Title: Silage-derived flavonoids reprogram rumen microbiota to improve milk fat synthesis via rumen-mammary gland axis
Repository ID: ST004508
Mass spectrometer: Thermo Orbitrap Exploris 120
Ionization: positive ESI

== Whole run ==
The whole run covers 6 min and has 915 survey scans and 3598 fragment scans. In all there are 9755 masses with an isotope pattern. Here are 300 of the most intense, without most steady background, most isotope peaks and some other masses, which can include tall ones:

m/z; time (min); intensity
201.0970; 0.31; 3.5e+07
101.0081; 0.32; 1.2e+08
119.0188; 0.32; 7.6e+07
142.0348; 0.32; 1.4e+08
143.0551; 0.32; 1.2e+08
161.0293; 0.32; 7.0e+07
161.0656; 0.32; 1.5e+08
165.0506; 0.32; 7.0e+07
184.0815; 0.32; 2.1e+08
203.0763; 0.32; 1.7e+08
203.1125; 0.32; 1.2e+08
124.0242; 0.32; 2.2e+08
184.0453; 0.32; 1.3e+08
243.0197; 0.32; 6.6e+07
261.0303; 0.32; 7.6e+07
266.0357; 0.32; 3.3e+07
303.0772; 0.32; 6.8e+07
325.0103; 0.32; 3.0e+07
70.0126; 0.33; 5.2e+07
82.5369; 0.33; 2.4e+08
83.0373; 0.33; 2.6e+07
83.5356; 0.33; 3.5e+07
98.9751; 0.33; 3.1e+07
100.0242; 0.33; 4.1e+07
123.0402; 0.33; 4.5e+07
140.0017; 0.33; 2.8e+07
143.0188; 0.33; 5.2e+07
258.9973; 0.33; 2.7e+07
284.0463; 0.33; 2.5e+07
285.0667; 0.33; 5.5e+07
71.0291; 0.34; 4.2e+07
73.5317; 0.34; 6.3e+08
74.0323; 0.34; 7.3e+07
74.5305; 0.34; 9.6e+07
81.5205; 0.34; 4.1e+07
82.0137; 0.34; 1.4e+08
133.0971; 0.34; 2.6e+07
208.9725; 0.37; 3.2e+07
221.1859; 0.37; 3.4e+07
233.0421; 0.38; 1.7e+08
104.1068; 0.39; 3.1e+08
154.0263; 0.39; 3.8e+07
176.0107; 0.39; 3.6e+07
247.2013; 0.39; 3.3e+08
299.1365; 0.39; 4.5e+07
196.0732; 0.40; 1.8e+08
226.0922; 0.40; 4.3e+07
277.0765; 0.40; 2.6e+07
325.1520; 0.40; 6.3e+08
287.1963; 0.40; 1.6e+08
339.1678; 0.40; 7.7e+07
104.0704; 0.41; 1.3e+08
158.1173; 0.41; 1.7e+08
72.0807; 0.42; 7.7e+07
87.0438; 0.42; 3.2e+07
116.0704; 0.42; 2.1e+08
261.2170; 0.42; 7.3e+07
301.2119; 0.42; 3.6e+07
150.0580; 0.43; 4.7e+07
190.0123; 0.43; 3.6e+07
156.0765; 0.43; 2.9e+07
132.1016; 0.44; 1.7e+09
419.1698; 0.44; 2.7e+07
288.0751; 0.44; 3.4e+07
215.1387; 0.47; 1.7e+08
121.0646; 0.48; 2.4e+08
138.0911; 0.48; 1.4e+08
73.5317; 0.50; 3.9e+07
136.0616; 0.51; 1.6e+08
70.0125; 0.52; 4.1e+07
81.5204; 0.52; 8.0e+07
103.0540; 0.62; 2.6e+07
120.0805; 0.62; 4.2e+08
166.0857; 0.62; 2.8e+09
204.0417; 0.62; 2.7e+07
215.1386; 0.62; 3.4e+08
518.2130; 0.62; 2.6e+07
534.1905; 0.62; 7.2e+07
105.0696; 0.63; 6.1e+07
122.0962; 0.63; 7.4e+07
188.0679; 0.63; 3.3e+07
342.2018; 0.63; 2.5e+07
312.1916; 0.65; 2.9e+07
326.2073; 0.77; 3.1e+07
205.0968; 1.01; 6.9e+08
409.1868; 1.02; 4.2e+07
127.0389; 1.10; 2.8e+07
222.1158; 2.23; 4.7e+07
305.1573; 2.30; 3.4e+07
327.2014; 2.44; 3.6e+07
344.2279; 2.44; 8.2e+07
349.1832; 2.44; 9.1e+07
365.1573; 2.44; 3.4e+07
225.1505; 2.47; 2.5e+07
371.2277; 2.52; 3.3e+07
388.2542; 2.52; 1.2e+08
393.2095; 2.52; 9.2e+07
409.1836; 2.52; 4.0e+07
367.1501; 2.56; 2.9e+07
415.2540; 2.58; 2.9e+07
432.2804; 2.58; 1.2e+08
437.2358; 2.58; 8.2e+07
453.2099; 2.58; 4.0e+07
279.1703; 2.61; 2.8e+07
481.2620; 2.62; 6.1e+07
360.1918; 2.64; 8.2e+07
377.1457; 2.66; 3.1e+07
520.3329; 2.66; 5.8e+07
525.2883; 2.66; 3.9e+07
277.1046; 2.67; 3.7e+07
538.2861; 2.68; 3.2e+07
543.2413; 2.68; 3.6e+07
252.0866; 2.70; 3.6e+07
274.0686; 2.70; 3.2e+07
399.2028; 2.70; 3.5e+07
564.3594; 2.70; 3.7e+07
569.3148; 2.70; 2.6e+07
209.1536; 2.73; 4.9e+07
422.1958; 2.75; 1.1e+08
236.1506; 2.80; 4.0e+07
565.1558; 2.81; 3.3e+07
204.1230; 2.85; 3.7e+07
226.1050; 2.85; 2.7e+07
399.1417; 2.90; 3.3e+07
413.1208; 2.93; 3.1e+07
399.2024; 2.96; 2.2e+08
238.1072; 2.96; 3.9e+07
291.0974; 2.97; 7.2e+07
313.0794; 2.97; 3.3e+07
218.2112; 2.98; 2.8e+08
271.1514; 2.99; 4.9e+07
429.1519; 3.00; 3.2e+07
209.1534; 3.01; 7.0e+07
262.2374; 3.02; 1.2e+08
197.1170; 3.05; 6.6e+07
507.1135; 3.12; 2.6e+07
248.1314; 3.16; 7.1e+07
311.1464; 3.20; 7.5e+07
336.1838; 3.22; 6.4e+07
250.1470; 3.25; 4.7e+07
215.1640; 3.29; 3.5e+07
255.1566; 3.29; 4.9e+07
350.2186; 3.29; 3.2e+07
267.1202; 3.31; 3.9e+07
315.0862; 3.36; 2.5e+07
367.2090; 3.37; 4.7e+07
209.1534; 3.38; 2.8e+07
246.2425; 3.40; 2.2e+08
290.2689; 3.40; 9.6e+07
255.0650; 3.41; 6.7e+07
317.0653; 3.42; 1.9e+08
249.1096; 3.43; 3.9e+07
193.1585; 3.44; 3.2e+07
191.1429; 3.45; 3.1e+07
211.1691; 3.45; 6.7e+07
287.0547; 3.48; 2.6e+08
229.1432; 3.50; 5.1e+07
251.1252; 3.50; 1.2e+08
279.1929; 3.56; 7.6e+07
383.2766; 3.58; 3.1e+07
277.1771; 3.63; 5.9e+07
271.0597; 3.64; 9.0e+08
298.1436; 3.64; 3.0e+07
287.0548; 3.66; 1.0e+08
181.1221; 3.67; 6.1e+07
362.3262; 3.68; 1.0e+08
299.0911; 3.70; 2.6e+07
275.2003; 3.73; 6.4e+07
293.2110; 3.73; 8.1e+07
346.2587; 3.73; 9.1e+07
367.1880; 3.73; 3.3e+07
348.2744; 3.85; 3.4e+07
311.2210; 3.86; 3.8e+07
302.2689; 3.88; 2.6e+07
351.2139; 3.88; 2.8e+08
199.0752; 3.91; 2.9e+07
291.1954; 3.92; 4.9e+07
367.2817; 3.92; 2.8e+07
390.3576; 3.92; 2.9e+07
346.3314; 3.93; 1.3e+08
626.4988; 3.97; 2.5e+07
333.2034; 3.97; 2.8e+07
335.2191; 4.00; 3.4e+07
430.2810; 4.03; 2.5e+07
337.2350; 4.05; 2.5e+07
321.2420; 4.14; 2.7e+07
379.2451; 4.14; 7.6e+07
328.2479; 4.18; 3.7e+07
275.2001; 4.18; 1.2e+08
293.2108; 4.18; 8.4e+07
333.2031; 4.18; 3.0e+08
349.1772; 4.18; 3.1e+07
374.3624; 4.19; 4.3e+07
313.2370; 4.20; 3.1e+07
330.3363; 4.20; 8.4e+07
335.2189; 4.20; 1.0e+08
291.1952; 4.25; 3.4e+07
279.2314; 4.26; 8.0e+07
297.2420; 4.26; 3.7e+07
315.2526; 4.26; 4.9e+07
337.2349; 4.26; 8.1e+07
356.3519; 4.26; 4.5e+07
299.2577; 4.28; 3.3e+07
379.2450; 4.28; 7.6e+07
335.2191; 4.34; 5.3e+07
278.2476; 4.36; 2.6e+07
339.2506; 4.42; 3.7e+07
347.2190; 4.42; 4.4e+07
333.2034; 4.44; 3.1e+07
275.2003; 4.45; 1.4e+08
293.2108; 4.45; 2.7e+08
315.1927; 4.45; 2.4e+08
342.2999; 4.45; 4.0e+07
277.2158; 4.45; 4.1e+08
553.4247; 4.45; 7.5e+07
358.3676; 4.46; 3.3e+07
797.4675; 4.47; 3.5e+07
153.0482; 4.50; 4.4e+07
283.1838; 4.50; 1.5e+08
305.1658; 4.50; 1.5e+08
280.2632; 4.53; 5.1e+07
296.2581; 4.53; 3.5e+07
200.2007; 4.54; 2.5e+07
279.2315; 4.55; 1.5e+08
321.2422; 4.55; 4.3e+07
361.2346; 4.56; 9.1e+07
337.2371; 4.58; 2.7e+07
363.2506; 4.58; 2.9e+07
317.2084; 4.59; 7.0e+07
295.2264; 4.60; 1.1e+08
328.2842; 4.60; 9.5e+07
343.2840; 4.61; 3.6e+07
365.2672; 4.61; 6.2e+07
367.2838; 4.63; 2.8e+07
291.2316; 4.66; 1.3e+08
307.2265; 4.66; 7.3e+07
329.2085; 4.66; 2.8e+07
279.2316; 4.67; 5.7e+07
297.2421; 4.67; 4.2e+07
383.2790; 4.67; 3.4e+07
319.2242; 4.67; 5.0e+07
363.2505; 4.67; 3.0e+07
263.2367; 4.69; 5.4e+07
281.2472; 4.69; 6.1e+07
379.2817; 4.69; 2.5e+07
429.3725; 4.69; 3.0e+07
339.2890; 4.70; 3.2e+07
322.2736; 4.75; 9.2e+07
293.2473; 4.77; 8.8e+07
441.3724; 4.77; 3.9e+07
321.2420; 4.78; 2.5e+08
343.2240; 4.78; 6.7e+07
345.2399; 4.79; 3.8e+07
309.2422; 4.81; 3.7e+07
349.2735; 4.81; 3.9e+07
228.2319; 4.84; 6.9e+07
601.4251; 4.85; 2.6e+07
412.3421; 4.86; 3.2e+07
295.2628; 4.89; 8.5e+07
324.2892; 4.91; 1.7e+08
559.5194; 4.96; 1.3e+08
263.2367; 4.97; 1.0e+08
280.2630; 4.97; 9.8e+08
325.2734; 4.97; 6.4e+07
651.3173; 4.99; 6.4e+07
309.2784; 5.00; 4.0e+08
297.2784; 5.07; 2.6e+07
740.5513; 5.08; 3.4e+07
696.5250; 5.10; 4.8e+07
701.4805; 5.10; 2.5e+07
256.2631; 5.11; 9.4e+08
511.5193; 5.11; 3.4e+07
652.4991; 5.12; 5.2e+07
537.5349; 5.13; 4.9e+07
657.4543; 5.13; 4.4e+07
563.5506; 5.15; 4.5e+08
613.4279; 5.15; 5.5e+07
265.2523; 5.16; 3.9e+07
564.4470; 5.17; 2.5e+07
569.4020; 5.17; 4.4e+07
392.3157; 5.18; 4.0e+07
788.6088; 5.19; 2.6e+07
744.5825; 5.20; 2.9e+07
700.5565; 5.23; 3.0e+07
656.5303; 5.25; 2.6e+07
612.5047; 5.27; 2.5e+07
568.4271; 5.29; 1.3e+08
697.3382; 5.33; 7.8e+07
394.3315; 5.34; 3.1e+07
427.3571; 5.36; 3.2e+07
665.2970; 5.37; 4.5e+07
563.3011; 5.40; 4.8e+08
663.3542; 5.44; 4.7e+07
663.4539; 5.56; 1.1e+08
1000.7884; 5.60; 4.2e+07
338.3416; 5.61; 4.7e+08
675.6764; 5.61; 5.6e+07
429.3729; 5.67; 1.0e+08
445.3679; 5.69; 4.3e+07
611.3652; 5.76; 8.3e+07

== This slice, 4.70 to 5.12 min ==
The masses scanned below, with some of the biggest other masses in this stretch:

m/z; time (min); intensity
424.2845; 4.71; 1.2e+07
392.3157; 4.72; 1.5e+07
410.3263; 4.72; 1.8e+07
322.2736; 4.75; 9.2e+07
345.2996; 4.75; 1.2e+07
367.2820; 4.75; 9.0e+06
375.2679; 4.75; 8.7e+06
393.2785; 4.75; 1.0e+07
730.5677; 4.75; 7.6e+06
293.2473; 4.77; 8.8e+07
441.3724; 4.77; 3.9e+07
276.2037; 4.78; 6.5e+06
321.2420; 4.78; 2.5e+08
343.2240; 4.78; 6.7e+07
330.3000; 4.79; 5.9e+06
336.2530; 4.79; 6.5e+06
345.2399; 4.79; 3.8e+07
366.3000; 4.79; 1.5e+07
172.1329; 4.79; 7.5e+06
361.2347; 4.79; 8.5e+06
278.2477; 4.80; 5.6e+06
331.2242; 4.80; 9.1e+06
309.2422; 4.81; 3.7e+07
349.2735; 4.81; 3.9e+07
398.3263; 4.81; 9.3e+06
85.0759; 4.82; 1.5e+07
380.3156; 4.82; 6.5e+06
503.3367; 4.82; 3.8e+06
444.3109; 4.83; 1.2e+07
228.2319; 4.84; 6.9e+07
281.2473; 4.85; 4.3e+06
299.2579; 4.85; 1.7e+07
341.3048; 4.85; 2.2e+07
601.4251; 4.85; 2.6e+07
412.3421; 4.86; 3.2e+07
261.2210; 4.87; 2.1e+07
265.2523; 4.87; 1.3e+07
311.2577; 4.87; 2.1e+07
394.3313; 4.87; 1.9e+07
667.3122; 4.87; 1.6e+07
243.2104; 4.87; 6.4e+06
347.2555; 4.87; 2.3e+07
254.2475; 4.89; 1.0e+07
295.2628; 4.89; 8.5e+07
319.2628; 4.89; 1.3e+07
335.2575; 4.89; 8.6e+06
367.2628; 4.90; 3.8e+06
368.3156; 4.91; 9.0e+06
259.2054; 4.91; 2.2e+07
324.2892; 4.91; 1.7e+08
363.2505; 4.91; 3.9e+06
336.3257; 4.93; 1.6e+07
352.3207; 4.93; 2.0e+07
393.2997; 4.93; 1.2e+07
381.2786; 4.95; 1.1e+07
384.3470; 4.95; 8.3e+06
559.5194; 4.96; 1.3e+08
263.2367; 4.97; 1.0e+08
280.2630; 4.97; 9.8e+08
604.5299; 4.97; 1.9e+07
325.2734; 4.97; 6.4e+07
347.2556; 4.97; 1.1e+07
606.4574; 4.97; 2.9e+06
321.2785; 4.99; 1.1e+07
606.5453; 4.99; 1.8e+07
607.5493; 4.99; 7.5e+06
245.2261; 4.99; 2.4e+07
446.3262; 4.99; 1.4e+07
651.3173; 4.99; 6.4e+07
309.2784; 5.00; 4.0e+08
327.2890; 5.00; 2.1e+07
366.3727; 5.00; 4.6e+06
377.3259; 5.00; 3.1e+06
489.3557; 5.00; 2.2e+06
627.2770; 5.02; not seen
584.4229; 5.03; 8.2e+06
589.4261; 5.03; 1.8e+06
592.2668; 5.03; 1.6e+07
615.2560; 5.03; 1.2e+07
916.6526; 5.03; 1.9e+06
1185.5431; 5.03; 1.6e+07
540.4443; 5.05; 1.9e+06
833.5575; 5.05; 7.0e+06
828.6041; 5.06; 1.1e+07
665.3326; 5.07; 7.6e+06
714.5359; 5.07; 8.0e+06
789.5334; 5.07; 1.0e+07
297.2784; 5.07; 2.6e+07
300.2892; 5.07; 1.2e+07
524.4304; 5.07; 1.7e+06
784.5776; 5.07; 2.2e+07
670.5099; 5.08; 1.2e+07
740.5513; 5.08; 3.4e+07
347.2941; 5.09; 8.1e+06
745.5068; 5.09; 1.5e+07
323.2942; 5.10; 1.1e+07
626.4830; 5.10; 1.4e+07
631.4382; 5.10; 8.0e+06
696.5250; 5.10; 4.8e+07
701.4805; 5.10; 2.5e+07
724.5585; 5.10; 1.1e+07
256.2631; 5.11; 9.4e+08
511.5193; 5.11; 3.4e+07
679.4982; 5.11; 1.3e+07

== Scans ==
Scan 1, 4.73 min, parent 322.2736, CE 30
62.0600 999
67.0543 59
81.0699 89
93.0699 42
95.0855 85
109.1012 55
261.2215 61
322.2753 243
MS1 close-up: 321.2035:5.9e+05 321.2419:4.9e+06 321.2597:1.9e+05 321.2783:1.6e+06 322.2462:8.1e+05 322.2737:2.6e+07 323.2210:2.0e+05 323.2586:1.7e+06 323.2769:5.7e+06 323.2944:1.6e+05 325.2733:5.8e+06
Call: The ion is C20H36NO2+. Estimated probability 1.00. Class: Organonitrogen compounds.
Assigned peaks: 62.0600 C2H8NO+ | 67.0543 C5H7+ | 81.0699 C6H9+ | 93.0699 C7H9+ | 95.0855 C7H11+ | 109.1012 C8H13+ | 261.2215 C18H29O+ (C2H7NO lost) | 322.2753 precursor

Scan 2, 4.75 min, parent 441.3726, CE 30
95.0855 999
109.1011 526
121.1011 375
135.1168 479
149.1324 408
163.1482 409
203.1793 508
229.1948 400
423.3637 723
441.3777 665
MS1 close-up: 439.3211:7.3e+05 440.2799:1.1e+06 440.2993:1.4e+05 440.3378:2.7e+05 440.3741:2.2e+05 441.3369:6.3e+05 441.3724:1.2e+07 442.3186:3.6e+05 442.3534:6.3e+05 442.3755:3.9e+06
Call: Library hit: Soyaspongenol C; C30H48O2; [M+H]+; CC1(C)C=CC2(C)CCC3(C)C(=CCC4C5(C)CCC(O)C(C)(CO)C5CCC43C)C2C1. Regioisomers cannot be ruled out by MS2. Compound class: Prenol lipids.
Assigned peaks: 95.0855 C7H11+ | 109.1011 C8H13+ | 121.1011 C9H13+ | 135.1168 C10H15+ | 149.1324 C11H17+ | 163.1482 C12H19+ | 203.1793 C15H23+ | 229.1948 C17H25+ | 423.3637 C30H47O+ (H2O lost) | 441.3777 precursor

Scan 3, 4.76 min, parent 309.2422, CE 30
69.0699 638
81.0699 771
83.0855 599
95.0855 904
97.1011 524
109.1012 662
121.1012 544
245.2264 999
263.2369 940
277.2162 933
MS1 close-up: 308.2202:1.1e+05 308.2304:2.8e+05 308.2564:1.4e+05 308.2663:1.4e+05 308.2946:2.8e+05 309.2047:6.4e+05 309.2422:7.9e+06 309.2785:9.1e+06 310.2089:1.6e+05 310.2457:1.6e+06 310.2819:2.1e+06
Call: The ion is C19H33O3+. Estimated probability 0.99. Class: Fatty Acyls.
Assigned peaks: 69.0699 C5H9+ | 81.0699 C6H9+ | 83.0855 C6H11+ | 95.0855 C7H11+ | 97.1011 C7H13+ | 109.1012 C8H13+ | 121.1012 C9H13+ | 245.2264 C18H29+ (CH2O2 + H2O lost) | 263.2369 C18H31O+ (CH2O2 lost) | 277.2162 C18H29O2+ (CH4O lost)

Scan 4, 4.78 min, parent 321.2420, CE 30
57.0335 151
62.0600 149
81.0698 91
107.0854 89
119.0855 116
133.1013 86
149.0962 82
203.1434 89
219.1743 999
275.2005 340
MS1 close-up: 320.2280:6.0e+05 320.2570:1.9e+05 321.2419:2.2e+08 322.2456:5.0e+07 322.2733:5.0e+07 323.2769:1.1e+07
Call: The ion is C20H33O3+. Estimated probability 1.00.
Assigned peaks: 57.0335 C3H5O+ | 81.0698 C6H9+ | 107.0854 C8H11+ | 119.0855 C9H11+ | 133.1013 C10H13+ | 149.0962 C10H13O+ | 203.1434 C14H19O+ | 219.1743 C15H23O+ | 275.2005 C18H27O2+ (C2H6O lost)

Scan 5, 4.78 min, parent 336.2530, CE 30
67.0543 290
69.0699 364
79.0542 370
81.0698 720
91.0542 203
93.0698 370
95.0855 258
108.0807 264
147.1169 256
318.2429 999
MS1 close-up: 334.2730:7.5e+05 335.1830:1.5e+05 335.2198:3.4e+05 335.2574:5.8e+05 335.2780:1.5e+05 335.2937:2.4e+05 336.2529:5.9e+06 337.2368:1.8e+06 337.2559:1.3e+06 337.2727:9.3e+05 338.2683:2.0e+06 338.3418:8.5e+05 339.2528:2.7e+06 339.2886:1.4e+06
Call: The ion is C20H34NO3+. Estimated probability 1.00.
Assigned peaks: 67.0543 C5H7+ | 69.0699 C5H9+ | 79.0542 C6H7+ | 81.0698 C6H9+ | 91.0542 C7H7+ | 93.0698 C7H9+ | 95.0855 C7H11+ | 108.0807 C7H10N+ | 147.1169 C11H15+ | 318.2429 C20H32NO2+ (H2O lost)

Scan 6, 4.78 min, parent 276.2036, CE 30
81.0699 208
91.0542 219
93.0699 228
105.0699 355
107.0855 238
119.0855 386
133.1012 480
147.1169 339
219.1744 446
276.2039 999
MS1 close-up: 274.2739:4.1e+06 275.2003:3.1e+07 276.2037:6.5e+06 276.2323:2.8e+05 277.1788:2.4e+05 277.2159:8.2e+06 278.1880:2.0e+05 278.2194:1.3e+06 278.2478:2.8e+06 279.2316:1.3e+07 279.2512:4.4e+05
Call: The ion is C18H27O2+. The selected precursor is its M+1 isotope peak. Estimated probability 0.95.

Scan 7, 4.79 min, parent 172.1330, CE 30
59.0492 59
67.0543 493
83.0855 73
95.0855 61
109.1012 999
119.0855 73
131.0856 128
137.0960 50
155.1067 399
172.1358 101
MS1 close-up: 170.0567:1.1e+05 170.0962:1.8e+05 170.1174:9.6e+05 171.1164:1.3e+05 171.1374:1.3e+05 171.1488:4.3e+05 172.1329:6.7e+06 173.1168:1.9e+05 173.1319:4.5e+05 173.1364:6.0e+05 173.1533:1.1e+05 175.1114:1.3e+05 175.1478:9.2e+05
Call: The ion is C9H18NO2+. Estimated probability 1.00.
Assigned peaks: 59.0492 C3H7O+ | 67.0543 C5H7+ | 83.0855 C6H11+ (C3H7NO2 lost) | 95.0855 C7H11+ (C2H7NO2 lost) | 109.1012 C8H13+ (CH5NO2 lost) | 119.0855 C9H11+ (2 H2O + NH3 lost) | 137.0960 C9H13O+ (H2O + NH3 lost) | 155.1067 C9H15O2+ (NH3 lost)

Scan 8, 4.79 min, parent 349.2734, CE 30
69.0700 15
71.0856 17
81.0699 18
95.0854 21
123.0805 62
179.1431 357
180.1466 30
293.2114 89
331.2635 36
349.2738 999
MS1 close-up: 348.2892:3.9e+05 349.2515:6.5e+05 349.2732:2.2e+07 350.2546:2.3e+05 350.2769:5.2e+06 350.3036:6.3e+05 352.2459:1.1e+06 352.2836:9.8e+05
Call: The ion is C22H37O3+. Estimated probability 1.00.
Assigned peaks: 69.0700 C5H9+ | 71.0856 C5H11+ | 81.0699 C6H9+ | 95.0854 C7H11+ | 123.0805 C8H11O+ | 179.1431 C12H19O+ | 293.2114 C18H29O3+ (C4H8 lost) | 331.2635 C22H35O2+ (H2O lost) | 349.2738 precursor

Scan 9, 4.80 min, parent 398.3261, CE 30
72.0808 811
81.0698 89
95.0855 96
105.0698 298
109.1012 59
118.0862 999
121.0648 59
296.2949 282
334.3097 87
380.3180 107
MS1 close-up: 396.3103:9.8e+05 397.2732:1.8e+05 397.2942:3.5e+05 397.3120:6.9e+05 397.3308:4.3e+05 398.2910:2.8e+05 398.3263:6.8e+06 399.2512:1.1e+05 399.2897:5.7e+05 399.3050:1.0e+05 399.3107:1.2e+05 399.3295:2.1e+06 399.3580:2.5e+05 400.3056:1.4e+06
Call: The ion is C23H44NO4+. Estimated probability 1.00. Class: Carboxylic acids and derivatives.
Assigned peaks: 72.0808 C4H10N+ | 81.0698 C6H9+ | 95.0855 C7H11+ | 105.0698 C8H9+ | 109.1012 C8H13+ | 118.0862 C5H12NO2+ | 121.0648 C8H9O+ | 296.2949 C19H38NO+ | 334.3097 C22H40NO+ (CH2O2 + H2O lost)

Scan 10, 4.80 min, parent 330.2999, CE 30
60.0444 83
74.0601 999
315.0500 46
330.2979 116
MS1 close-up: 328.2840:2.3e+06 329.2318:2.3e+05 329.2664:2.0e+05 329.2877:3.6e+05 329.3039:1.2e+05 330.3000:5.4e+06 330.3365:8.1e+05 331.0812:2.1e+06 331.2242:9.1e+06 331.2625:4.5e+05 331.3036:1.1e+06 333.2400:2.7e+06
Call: The ion is C19H40NO3+. Estimated probability 1.00.
Assigned peaks: 60.0444 C2H6NO+ | 74.0601 C3H8NO+ | 330.2979 precursor

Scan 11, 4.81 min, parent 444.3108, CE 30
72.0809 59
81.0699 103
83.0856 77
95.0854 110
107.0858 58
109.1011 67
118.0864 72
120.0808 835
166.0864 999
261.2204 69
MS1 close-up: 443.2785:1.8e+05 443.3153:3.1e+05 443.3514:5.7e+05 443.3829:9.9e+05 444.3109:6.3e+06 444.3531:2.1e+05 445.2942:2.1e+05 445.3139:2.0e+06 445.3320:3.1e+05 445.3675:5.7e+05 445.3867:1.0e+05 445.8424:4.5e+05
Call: The ion is C27H42NO4+. Estimated probability 0.98. Class: Carboxylic acids and derivatives.
Assigned peaks: 72.0809 C4H10N+ | 81.0699 C6H9+ | 83.0856 C6H11+ | 95.0854 C7H11+ | 107.0858 C8H11+ | 109.1011 C8H13+ | 118.0864 C5H12NO2+ | 120.0808 C8H10N+ | 166.0864 C9H12NO2+ | 261.2204 C18H29O+

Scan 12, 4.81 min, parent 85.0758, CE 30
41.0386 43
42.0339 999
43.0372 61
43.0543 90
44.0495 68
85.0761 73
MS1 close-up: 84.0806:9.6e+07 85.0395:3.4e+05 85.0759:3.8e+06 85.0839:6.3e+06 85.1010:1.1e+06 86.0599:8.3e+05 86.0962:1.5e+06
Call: C4H9N2+; most likely C4H8N2 as [M+H]+. No structure assigned. Estimated probability 0.92.
Assigned peaks: 41.0386 C3H5+ (CH4N2 lost) | 42.0339 C2H4N+ (C2H5N lost) | 43.0543 C3H7+ (CH2N2 lost) | 44.0495 C2H6N+ (C2H3N lost) | 85.0761 precursor

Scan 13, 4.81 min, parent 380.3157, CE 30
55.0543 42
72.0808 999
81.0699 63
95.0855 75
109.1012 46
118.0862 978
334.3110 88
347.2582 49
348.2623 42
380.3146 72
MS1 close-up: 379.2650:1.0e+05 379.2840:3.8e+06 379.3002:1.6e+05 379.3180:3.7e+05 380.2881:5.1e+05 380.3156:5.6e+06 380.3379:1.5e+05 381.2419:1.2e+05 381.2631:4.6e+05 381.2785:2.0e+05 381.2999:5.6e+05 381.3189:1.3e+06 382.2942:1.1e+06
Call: C23H42NO3+; most likely C23H41NO3 as [M+H]+. No structure assigned. Estimated probability 0.97. Class: Carboxylic acids and derivatives.
Assigned peaks: 55.0543 C4H7+ | 72.0808 C4H10N+ | 81.0699 C6H9+ | 95.0855 C7H11+ | 109.1012 C8H13+ | 118.0862 C5H12NO2+ | 334.3110 C22H40NO+ (CH2O2 lost) | 380.3146 precursor

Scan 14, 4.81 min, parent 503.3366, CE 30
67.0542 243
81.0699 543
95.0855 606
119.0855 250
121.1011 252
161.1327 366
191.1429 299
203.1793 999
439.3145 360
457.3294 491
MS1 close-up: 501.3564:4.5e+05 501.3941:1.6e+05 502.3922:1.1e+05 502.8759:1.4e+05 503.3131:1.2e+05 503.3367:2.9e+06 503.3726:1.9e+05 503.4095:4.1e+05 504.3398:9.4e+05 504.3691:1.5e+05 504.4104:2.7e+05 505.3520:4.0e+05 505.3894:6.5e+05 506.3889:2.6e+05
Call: By mass alone: 161.1327 C12H17+, 121.1011 C9H13+, 119.0855 C9H11+, 95.0855 C7H11+, 81.0699 C6H9+, 67.0542 C5H7+. Candidate ion formulas, none certain: C31H43N4O2+, score 0.09.

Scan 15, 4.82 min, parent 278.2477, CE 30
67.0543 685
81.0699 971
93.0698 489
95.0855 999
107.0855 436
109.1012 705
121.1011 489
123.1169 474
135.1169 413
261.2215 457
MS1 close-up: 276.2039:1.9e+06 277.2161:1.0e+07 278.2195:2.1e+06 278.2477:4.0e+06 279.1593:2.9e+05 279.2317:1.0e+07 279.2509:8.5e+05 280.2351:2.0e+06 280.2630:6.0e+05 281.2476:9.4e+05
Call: The ion is C18H32NO+. Estimated probability 0.98.
Assigned peaks: 67.0543 C5H7+ | 81.0699 C6H9+ | 93.0698 C7H9+ | 95.0855 C7H11+ | 107.0855 C8H11+ | 109.1012 C8H13+ | 121.1011 C9H13+ | 123.1169 C9H15+ | 135.1169 C10H15+ | 261.2215 C18H29O+ (NH3 lost)

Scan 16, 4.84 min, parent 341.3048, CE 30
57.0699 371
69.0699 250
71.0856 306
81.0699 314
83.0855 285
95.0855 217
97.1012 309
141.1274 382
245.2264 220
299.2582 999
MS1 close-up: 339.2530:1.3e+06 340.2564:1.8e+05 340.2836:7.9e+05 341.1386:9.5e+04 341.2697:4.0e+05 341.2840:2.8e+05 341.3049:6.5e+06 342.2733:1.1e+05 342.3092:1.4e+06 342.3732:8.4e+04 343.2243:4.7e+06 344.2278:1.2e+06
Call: C21H41O3+; most likely C21H40O3 as [M+H]+. No structure assigned. Estimated probability 0.89.
Assigned peaks: 57.0699 C4H9+ | 69.0699 C5H9+ | 71.0856 C5H11+ | 81.0699 C6H9+ | 83.0855 C6H11+ | 95.0855 C7H11+ | 97.1012 C7H13+ | 141.1274 C9H17O+ | 245.2264 C18H29+ | 299.2582 C18H35O3+ (C3H6 lost)

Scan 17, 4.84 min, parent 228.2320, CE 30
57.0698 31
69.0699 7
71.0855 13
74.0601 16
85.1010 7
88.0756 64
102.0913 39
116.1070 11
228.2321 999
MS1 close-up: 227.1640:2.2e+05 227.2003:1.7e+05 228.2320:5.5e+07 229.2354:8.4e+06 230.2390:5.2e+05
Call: Tetradecanamide, CCCCCCCCCCCCCC(N)=O or a close isomer (C14H29NO, [M+H]+). Estimated probability 0.92. Class: Fatty Acyls.
Assigned peaks: 57.0698 C4H9+ | 69.0699 C5H9+ | 71.0855 C5H11+ | 74.0601 C3H8NO+ | 85.1010 C6H13+ | 88.0756 C4H10NO+ | 102.0913 C5H12NO+ | 116.1070 C6H14NO+ | 228.2321 precursor

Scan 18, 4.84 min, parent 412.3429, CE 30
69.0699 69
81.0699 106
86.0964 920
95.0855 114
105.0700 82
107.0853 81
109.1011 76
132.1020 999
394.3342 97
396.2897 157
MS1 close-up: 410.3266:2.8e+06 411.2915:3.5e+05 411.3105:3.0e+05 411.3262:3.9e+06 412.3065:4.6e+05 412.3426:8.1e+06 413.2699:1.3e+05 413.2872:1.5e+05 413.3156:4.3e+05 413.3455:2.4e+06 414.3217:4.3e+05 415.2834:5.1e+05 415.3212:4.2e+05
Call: Tentative composition C24H46NO4+. Estimated probability 0.87. Class: Carboxylic acids and derivatives.
Assigned peaks: 69.0699 C5H9+ | 81.0699 C6H9+ | 86.0964 C5H12N+ | 95.0855 C7H11+ | 105.0700 C8H9+ | 107.0853 C8H11+ | 109.1011 C8H13+ | 132.1020 C6H14NO2+

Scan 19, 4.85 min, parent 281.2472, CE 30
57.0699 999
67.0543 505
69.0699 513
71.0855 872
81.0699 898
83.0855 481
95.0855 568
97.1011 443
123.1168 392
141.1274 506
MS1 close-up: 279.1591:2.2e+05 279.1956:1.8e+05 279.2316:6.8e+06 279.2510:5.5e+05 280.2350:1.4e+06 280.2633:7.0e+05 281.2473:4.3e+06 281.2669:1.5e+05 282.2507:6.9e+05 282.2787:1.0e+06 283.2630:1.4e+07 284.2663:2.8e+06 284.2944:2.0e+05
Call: The ion is C18H33O2+. Estimated probability 1.00. Class: Fatty Acyls.
Assigned peaks: 57.0699 C4H9+ | 67.0543 C5H7+ | 69.0699 C5H9+ | 71.0855 C5H11+ | 81.0699 C6H9+ | 83.0855 C6H11+ | 95.0855 C7H11+ | 97.1011 C7H13+ | 123.1168 C9H15+ | 141.1274 C9H17O+

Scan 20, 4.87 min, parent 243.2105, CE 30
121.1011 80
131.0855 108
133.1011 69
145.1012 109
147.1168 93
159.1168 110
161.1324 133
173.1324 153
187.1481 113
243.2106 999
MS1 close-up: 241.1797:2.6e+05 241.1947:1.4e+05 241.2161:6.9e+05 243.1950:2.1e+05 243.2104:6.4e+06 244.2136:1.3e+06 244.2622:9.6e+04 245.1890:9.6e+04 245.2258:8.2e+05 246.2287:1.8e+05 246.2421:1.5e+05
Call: The ion is C18H27+. Estimated probability 1.00.
Assigned peaks: 121.1011 C9H13+ | 131.0855 C10H11+ | 133.1011 C10H13+ | 145.1012 C11H13+ (C7H14 lost) | 147.1168 C11H15+ (C7H12 lost) | 159.1168 C12H15+ (C6H12 lost) | 161.1324 C12H17+ (C6H10 lost) | 173.1324 C13H17+ (C5H10 lost) | 187.1481 C14H19+ (C4H8 lost) | 243.2106 precursor

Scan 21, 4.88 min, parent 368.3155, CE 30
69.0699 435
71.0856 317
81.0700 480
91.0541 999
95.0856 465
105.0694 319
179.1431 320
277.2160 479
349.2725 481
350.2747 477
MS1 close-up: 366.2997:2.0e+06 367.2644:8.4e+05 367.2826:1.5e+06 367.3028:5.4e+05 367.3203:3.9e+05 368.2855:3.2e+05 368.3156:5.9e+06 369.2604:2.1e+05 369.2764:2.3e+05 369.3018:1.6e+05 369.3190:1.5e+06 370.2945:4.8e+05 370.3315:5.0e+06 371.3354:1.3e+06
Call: The ion is C22H42NO3+. Estimated probability 0.99.
Assigned peaks: 69.0699 C5H9+ | 71.0856 C5H11+ | 81.0700 C6H9+ | 91.0541 C7H7+ | 95.0856 C7H11+ | 105.0694 C8H9+ | 179.1431 C12H19O+

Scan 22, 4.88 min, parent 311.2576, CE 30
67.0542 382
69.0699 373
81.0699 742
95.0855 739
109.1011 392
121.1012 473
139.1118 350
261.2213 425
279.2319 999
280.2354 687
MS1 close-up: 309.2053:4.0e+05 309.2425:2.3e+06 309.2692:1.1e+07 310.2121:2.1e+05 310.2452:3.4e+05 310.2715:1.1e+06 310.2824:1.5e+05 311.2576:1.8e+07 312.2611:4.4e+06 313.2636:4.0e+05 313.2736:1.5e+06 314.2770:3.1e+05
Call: The ion is C19H35O3+. Estimated probability 1.00. Class: Fatty Acyls.
Assigned peaks: 67.0542 C5H7+ | 69.0699 C5H9+ | 81.0699 C6H9+ | 95.0855 C7H11+ | 109.1011 C8H13+ | 121.1012 C9H13+ | 139.1118 C9H15O+ | 261.2213 C18H29O+ | 279.2319 C18H31O2+ (CH4O lost)

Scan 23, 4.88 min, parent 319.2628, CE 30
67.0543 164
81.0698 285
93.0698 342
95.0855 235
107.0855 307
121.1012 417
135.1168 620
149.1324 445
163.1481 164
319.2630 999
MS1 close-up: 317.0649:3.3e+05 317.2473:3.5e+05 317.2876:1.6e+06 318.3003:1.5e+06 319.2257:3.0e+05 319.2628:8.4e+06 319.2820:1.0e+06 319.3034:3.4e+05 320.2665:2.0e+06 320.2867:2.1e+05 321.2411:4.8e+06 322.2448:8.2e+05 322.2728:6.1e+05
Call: The ion is C21H35O2+. Estimated probability 1.00.
Assigned peaks: 67.0543 C5H7+ | 81.0698 C6H9+ | 93.0698 C7H9+ | 95.0855 C7H11+ | 107.0855 C8H11+ | 121.1012 C9H13+ | 135.1168 C10H15+ | 149.1324 C11H17+ | 163.1481 C12H19+ | 319.2630 precursor

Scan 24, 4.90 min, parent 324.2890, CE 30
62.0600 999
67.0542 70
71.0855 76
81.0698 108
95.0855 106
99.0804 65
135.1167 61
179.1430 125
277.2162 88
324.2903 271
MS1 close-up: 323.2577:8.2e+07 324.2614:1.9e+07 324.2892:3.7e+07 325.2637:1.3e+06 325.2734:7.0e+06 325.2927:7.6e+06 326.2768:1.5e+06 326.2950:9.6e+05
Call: [M+H]+ of NAE 18:2, C20H37NO2. Estimated probability 0.95.
Assigned peaks: 62.0600 C2H8NO+ | 67.0542 C5H7+ | 71.0855 C5H11+ | 81.0698 C6H9+ | 95.0855 C7H11+ | 99.0804 C6H11O+ | 135.1167 C10H15+ | 179.1430 C12H19O+ | 324.2903 precursor

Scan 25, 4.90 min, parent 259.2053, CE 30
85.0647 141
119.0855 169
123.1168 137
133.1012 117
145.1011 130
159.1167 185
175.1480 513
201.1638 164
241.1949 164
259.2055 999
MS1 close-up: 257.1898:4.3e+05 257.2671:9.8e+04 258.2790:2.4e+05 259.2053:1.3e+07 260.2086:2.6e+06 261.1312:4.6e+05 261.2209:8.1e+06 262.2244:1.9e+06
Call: The ion is C18H27O+. Estimated probability 1.00. Class: Prenol lipids.
Assigned peaks: 85.0647 C5H9O+ | 119.0855 C9H11+ | 123.1168 C9H15+ | 133.1012 C10H13+ | 145.1011 C11H13+ | 159.1167 C12H15+ | 175.1480 C13H19+ (C5H8O lost) | 201.1638 C15H21+ (C3H6O lost) | 241.1949 C18H25+ (H2O lost) | 259.2055 precursor

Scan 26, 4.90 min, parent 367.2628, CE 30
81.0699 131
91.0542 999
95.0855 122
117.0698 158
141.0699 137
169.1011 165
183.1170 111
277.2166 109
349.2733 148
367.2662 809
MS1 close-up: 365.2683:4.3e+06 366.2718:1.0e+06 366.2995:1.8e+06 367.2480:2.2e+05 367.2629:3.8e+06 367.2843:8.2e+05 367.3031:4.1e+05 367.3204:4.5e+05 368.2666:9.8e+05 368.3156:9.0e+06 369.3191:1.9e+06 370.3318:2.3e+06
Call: Candidate ion formulas, none certain: C25H35O2+, score 0.88. Assuming C25H35O2+: peaks explained: 277.2166 C18H29O2+, 183.1170 C14H15+, 169.1011 C13H13+, 141.0699 C11H9+, 117.0698 C9H9+, 95.0855 C7H11+, 91.0542 C7H7+, 81.0699 C6H9+. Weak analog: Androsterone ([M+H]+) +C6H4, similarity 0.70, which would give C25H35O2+.

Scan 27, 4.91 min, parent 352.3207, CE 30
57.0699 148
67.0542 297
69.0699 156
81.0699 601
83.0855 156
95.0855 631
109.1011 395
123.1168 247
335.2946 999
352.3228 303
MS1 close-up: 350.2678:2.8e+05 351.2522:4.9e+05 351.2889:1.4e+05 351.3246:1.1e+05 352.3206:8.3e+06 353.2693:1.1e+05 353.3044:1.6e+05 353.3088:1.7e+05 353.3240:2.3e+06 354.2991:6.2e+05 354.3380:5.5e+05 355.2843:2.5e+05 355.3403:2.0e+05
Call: The ion is C22H42NO2+. Possibly formed in the source. Estimated probability 1.00.
Assigned peaks: 57.0699 C4H9+ | 67.0542 C5H7+ | 69.0699 C5H9+ | 81.0699 C6H9+ | 83.0855 C6H11+ | 95.0855 C7H11+ | 109.1011 C8H13+ | 123.1168 C9H15+ | 335.2946 C22H39O2+ (NH3 lost) | 352.3228 precursor

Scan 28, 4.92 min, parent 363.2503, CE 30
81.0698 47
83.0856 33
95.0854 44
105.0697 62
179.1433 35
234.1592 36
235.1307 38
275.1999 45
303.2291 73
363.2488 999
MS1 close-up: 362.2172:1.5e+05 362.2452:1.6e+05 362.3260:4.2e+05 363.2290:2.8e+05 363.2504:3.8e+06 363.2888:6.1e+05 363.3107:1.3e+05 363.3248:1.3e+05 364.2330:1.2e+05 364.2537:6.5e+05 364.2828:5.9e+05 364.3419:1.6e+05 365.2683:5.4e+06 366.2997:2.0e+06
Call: C20H36NaO4+; most likely C20H36O4 as [M+Na]+. No structure assigned. Estimated probability 0.98.
Assigned peaks: 81.0698 C6H9+ | 83.0856 C6H11+ | 95.0854 C7H11+ | 105.0697 C8H9+ | 179.1433 C12H19O+ | 235.1307 C12H20NaO3+ | 275.1999 C18H27O2+ | 303.2291 C18H32NaO2+ (C2H4O2 lost) | 363.2488 precursor

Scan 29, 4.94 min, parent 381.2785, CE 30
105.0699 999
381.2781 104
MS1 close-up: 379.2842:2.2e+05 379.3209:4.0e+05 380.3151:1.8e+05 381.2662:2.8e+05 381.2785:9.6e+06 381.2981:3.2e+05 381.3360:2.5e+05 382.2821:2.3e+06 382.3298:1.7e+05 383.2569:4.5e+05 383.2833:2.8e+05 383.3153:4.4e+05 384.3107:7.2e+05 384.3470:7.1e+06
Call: Tentative composition C26H37O2+. Estimated probability 0.59.
Assigned peaks: 105.0699 C8H9+ | 381.2781 precursor

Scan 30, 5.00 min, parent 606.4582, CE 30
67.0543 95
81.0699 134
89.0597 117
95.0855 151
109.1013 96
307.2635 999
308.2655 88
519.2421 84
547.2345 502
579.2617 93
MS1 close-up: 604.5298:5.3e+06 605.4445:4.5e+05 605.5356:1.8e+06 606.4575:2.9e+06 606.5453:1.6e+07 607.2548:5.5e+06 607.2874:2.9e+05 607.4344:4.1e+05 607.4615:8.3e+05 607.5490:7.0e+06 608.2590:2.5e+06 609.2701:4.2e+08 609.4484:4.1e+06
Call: By mass alone: 109.1013 C8H13+, 95.0855 C7H11+, 89.0597 C4H9O2+, 81.0699 C6H9+, 67.0543 C5H7+. The spectrum may be mixed.

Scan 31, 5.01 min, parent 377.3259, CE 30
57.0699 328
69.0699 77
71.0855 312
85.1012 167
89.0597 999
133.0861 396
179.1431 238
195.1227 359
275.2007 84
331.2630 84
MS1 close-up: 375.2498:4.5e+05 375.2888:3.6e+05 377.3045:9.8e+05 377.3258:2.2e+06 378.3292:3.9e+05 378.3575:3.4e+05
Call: [M+H]+ of C21H44O5; a weak lead is 2-[2-[2-(2-tridecoxyethoxy)ethoxy]ethoxy]ethanol, CCCCCCCCCCCCCOCCOCCOCCOCCO or something close to it. Estimated probability 0.55. Class: Organooxygen compounds.
Assigned peaks: 57.0699 C4H9+ | 69.0699 C5H9+ | 71.0855 C5H11+ | 85.1012 C6H13+ | 179.1431 C12H19O+ | 195.1227 C8H19O5+

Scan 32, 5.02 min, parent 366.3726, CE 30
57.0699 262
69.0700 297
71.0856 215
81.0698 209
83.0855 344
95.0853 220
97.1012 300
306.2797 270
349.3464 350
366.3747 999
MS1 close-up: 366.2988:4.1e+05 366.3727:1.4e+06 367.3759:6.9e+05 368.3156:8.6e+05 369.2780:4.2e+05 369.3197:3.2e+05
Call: C24H48NO+; most likely C24H47NO as [M+H]+. No structure assigned. Estimated probability 0.94. Class: Fatty Acyls.
Assigned peaks: 57.0699 C4H9+ | 69.0700 C5H9+ | 71.0856 C5H11+ | 81.0698 C6H9+ | 83.0855 C6H11+ | 95.0853 C7H11+ | 97.1012 C7H13+ | 349.3464 C24H45O+ (NH3 lost) | 366.3747 precursor

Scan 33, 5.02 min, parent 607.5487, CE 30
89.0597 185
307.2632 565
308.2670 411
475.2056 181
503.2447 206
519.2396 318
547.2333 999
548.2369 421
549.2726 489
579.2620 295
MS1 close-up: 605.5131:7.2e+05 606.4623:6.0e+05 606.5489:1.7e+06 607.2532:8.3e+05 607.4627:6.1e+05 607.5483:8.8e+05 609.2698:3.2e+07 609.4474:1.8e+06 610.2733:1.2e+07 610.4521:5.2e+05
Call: The ion is C38H72NO4+. The selected precursor is its M+1 isotope peak. The spectrum may be mixed.

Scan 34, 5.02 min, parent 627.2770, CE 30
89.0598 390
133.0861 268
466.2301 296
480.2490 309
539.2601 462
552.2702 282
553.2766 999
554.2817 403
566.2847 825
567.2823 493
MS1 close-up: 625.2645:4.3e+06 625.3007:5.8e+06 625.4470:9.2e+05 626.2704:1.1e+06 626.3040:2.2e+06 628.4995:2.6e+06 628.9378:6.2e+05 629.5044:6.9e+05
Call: Mass differences fit C2H2O3 to 553.2766. By mass alone: 133.0861 C6H13O3+, 89.0598 C4H9O2+.

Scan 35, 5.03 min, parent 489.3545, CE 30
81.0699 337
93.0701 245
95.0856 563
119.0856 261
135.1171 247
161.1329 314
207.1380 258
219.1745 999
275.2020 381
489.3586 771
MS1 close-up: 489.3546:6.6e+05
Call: By mass alone: 161.1329 C12H17+, 135.1171 C10H15+, 119.0856 C9H11+, 95.0856 C7H11+, 93.0701 C7H9+, 81.0699 C6H9+.

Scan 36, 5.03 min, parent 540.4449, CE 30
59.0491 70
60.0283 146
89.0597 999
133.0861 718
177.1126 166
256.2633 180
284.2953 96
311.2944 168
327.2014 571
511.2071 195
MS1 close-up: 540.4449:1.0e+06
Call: [M+NH4]+ of C28H58O8; a weak lead is CCCCCCCCCCCCCCOCCOCCOCCOCCOCCOCCOCCO or something close to it. Estimated probability 0.57. Class: Organooxygen compounds.
Assigned peaks: 59.0491 C3H7O+ | 256.2633 C16H34NO+ | 284.2953 C18H38NO+ | 327.2014 C14H31O8+

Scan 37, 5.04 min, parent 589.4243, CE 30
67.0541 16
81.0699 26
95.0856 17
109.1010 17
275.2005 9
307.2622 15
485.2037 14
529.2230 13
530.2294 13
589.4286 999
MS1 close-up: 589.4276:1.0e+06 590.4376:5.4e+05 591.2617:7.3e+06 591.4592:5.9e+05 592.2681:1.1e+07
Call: By mass alone: 109.1010 C8H13+, 95.0856 C7H11+, 81.0699 C6H9+, 67.0541 C5H7+. Candidate ion formulas, none certain: C39H57O4+, score 0.35.

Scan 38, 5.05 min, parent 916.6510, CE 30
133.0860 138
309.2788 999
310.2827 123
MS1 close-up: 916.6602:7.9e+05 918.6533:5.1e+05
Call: [M+NH4]+ of C46H90O16; a weak lead is CCCCCCCCC=CCCCCCCCC(=O)OCCOCCOCCOCCOCCOCCOCCOCCOCCOCCOCCOCCOCCOCCO or something close to it. Estimated probability 0.66.
Assigned peaks: 133.0860 C6H13O3+ | 309.2788 C20H37O2+

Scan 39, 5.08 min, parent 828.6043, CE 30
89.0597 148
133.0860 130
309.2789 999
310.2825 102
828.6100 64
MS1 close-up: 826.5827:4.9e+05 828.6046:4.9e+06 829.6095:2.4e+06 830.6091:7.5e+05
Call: [M+NH4]+ of C42H82O14; a weak lead is CCCCCCCCC=CCCCCCCCC(=O)OCCOCCOCCOCCOCCOCCOCCOCCOCCOCCOCCOCCO or something close to it. Estimated probability 0.68.
Assigned peaks: 89.0597 C4H9O2+ | 133.0860 C6H13O3+ | 309.2789 C20H37O2+ | 828.6100 precursor

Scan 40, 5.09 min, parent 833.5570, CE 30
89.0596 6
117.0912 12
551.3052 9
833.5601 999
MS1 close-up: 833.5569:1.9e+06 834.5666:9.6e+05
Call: Appears at about the same time as scan 39, and the two masses fit one molecule, C42H82O14, as [M+NH4]+ there and [M+Na]+ here. [M+Na]+ of C42H82O14; a weak lead is CCCCCCCCC=CCCCCCCCC(=O)OCCOCCOCCOCCOCCOCCOCCOCCOCCOCCOCCOCCO or something close to it. This ion alone may not settle the call. Estimated probability 0.58.
Assigned peaks: 89.0596 C4H9O2+ | 117.0912 C6H13O2+ | 833.5601 precursor

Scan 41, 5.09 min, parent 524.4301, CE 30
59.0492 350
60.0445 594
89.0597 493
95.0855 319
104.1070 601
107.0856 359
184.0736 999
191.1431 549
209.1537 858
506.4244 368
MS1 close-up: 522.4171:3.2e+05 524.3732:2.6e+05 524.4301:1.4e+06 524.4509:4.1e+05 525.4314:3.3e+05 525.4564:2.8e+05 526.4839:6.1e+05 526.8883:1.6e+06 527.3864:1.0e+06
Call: By mass alone: 107.0856 C8H11+, 104.1070 C5H14NO+, 95.0855 C7H11+, 89.0597 C4H9O2+, 60.0445 C2H6NO+, 59.0492 C3H7O+.

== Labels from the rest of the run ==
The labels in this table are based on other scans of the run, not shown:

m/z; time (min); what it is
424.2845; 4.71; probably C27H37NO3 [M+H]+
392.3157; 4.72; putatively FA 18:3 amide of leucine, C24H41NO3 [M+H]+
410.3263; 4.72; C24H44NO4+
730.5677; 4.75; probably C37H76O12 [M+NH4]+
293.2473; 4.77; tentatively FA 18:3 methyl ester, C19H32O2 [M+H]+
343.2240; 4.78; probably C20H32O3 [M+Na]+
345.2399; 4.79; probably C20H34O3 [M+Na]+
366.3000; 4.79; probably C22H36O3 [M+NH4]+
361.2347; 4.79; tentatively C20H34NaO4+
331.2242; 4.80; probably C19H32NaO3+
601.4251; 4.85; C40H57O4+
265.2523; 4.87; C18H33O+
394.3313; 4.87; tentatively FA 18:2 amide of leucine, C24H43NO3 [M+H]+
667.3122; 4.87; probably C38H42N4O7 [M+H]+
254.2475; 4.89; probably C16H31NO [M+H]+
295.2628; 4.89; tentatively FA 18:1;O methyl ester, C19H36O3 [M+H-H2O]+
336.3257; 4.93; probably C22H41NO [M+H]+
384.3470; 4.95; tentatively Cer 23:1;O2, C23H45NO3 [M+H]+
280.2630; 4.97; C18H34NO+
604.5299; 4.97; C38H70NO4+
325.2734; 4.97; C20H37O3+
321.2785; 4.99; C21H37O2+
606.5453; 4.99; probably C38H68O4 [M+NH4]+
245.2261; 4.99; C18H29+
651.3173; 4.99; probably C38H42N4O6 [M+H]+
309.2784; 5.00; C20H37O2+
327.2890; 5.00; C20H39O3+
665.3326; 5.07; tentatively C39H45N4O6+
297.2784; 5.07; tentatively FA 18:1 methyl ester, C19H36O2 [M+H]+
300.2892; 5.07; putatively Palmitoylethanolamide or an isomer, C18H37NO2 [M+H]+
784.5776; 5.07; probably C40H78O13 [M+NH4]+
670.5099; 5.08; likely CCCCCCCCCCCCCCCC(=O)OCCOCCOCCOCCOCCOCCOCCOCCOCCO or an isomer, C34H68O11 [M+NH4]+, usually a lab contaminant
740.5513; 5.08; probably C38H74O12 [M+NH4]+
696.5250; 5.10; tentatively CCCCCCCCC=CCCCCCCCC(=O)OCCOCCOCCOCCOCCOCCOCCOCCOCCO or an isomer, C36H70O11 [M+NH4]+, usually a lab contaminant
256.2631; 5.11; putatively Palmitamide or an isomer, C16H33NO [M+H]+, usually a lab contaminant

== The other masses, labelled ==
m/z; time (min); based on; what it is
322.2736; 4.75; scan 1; C20H36NO2+
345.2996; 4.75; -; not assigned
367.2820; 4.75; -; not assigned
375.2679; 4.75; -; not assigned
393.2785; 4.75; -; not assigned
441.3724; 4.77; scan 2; putatively Soyaspongenol C, C30H48O2 [M+H]+
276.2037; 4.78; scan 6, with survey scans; probably an isotope peak of 275.2003
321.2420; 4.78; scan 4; C20H33O3+
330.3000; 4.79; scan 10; C19H40NO3+
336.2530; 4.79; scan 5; C20H34NO3+
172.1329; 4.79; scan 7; C9H18NO2+
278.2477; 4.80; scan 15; C18H32NO+
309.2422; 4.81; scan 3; C19H33O3+
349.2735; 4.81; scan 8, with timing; probably [M+H]+ of the molecule that gives 366.3000 (C22H36O3)
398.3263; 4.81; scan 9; C23H44NO4+
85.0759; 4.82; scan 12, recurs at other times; probably C4H8N2 [M+H]+ (perhaps background, or a peak's tail)
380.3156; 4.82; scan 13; probably C23H41NO3 [M+H]+
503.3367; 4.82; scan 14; not assigned
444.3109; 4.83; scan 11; C27H42NO4+
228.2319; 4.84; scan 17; Tetradecanamide or an isomer, C14H29NO [M+H]+, usually a lab contaminant
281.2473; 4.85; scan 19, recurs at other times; C18H33O2+ (perhaps background, or a peak's tail)
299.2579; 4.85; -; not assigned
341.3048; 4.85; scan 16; probably C21H40O3 [M+H]+
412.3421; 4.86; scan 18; tentatively C24H46NO4+
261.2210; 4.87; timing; probably an in-source fragment of the molecule that gives 311.2577 (C19H35O3+)
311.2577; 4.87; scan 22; C19H35O3+
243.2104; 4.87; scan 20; C18H27+
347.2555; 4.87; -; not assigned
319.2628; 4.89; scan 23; C21H35O2+
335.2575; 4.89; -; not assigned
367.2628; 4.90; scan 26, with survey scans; probably an isotope peak of 365.2683
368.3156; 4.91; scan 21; C22H42NO3+
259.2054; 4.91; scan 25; C18H27O+
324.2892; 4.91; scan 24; NAE 18:2, C20H37NO2 [M+H]+
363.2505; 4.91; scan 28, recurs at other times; probably C20H36O4 [M+Na]+ (perhaps background, or a peak's tail)
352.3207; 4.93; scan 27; C22H42NO2+
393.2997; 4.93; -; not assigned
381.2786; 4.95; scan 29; tentatively C26H37O2+
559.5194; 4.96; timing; probably [2M+H]+ of the molecule that gives 280.2630 (C18H33NO)
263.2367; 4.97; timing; probably [M+H-NH3]+ of the molecule that gives 280.2630 (C18H33NO)
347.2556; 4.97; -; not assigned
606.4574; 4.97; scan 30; not assigned
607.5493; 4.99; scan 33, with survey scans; probably an isotope peak of 606.5453
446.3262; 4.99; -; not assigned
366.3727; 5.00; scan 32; probably C24H47NO [M+H]+
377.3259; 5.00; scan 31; tentatively 2-[2-[2-(2-tridecoxyethoxy)ethoxy]ethoxy]ethanol or an isomer, C21H44O5 [M+H]+, usually a lab contaminant
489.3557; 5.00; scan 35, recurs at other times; not assigned (perhaps background, or a peak's tail)
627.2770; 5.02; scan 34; not assigned
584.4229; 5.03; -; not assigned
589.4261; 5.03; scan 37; not assigned
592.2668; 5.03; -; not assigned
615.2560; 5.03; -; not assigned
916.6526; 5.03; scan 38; tentatively CCCCCCCCC=CCCCCCCCC(=O)OCCOCCOCCOCCOCCOCCOCCOCCOCCOCCOCCOCCOCCOCCO or an isomer, C46H90O16 [M+NH4]+, usually a lab contaminant
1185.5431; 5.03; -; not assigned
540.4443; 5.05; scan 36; tentatively CCCCCCCCCCCCCCOCCOCCOCCOCCOCCOCCOCCO or an isomer, C28H58O8 [M+NH4]+, usually a lab contaminant
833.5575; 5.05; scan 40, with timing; probably [M+Na]+ of the molecule that gives 828.6041 (C42H82O14), usually a lab contaminant
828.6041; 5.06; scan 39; tentatively CCCCCCCCC=CCCCCCCCC(=O)OCCOCCOCCOCCOCCOCCOCCOCCOCCOCCOCCOCCO or an isomer, C42H82O14 [M+NH4]+, usually a lab contaminant
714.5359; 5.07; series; likely an ethoxylated polymer, one of a series 44.026 Da apart in neutral mass
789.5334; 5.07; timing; probably [M+Na]+ of the molecule that gives 784.5776 (C40H78O13)
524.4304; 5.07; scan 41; not assigned
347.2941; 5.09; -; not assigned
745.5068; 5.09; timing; probably [M+Na]+ of the molecule that gives 740.5513 (C38H74O12)
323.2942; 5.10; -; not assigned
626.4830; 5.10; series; likely an ethoxylated polymer, one of a series 44.026 Da apart in neutral mass
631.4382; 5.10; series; likely an ethoxylated polymer, one of a series 44.026 Da apart in neutral mass
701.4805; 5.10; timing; probably [M+Na]+ of the molecule that gives 696.5250 (C36H70O11), usually a lab contaminant
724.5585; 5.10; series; likely an ethoxylated polymer, one of a series 44.026 Da apart in neutral mass
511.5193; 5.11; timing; probably [2M+H]+ of the molecule that gives 256.2631 (putatively Palmitamide or an isomer), usually a lab contaminant
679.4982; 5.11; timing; probably [M+H]+ of the molecule that gives 696.5250 (C36H70O11), usually a lab contaminant

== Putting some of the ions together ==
- At 4.79 min, 2 masses probably come from one molecule, C22H36O3: 366.3000 [M+NH4]+ and 349.2735 [M+H]+.
- At 4.97 min, 3 masses probably come from one molecule, C18H33NO: 280.2630 [M+H]+, 559.5194 [2M+H]+ and 263.2367 [M+H-NH3]+.
- At 5.06 min, 2 masses probably come from one molecule, tentatively CCCCCCCCC=CCCCCCCCC(=O)OCCOCCOCCOCCOCCOCCOCCOCCOCCOCCOCCOCCO or an isomer (C42H82O14), usually a lab contaminant: 828.6041 [M+NH4]+ and 833.5575 [M+Na]+.
- At 5.07 min, 2 masses probably come from one molecule, C40H78O13: 784.5776 [M+NH4]+ and 789.5334 [M+Na]+.
- At 5.08 min, 2 masses probably come from one molecule, C38H74O12: 740.5513 [M+NH4]+ and 745.5068 [M+Na]+.
- At 5.10 min, 3 masses probably come from one molecule, tentatively CCCCCCCCC=CCCCCCCCC(=O)OCCOCCOCCOCCOCCOCCOCCOCCOCCO or an isomer (C36H70O11), usually a lab contaminant: 696.5250 [M+NH4]+, 679.4982 [M+H]+ and 701.4805 [M+Na]+.
- At 5.11 min, 2 masses probably come from one molecule, putatively Palmitamide or an isomer (C16H33NO), usually a lab contaminant: 256.2631 [M+H]+ and 511.5193 [2M+H]+.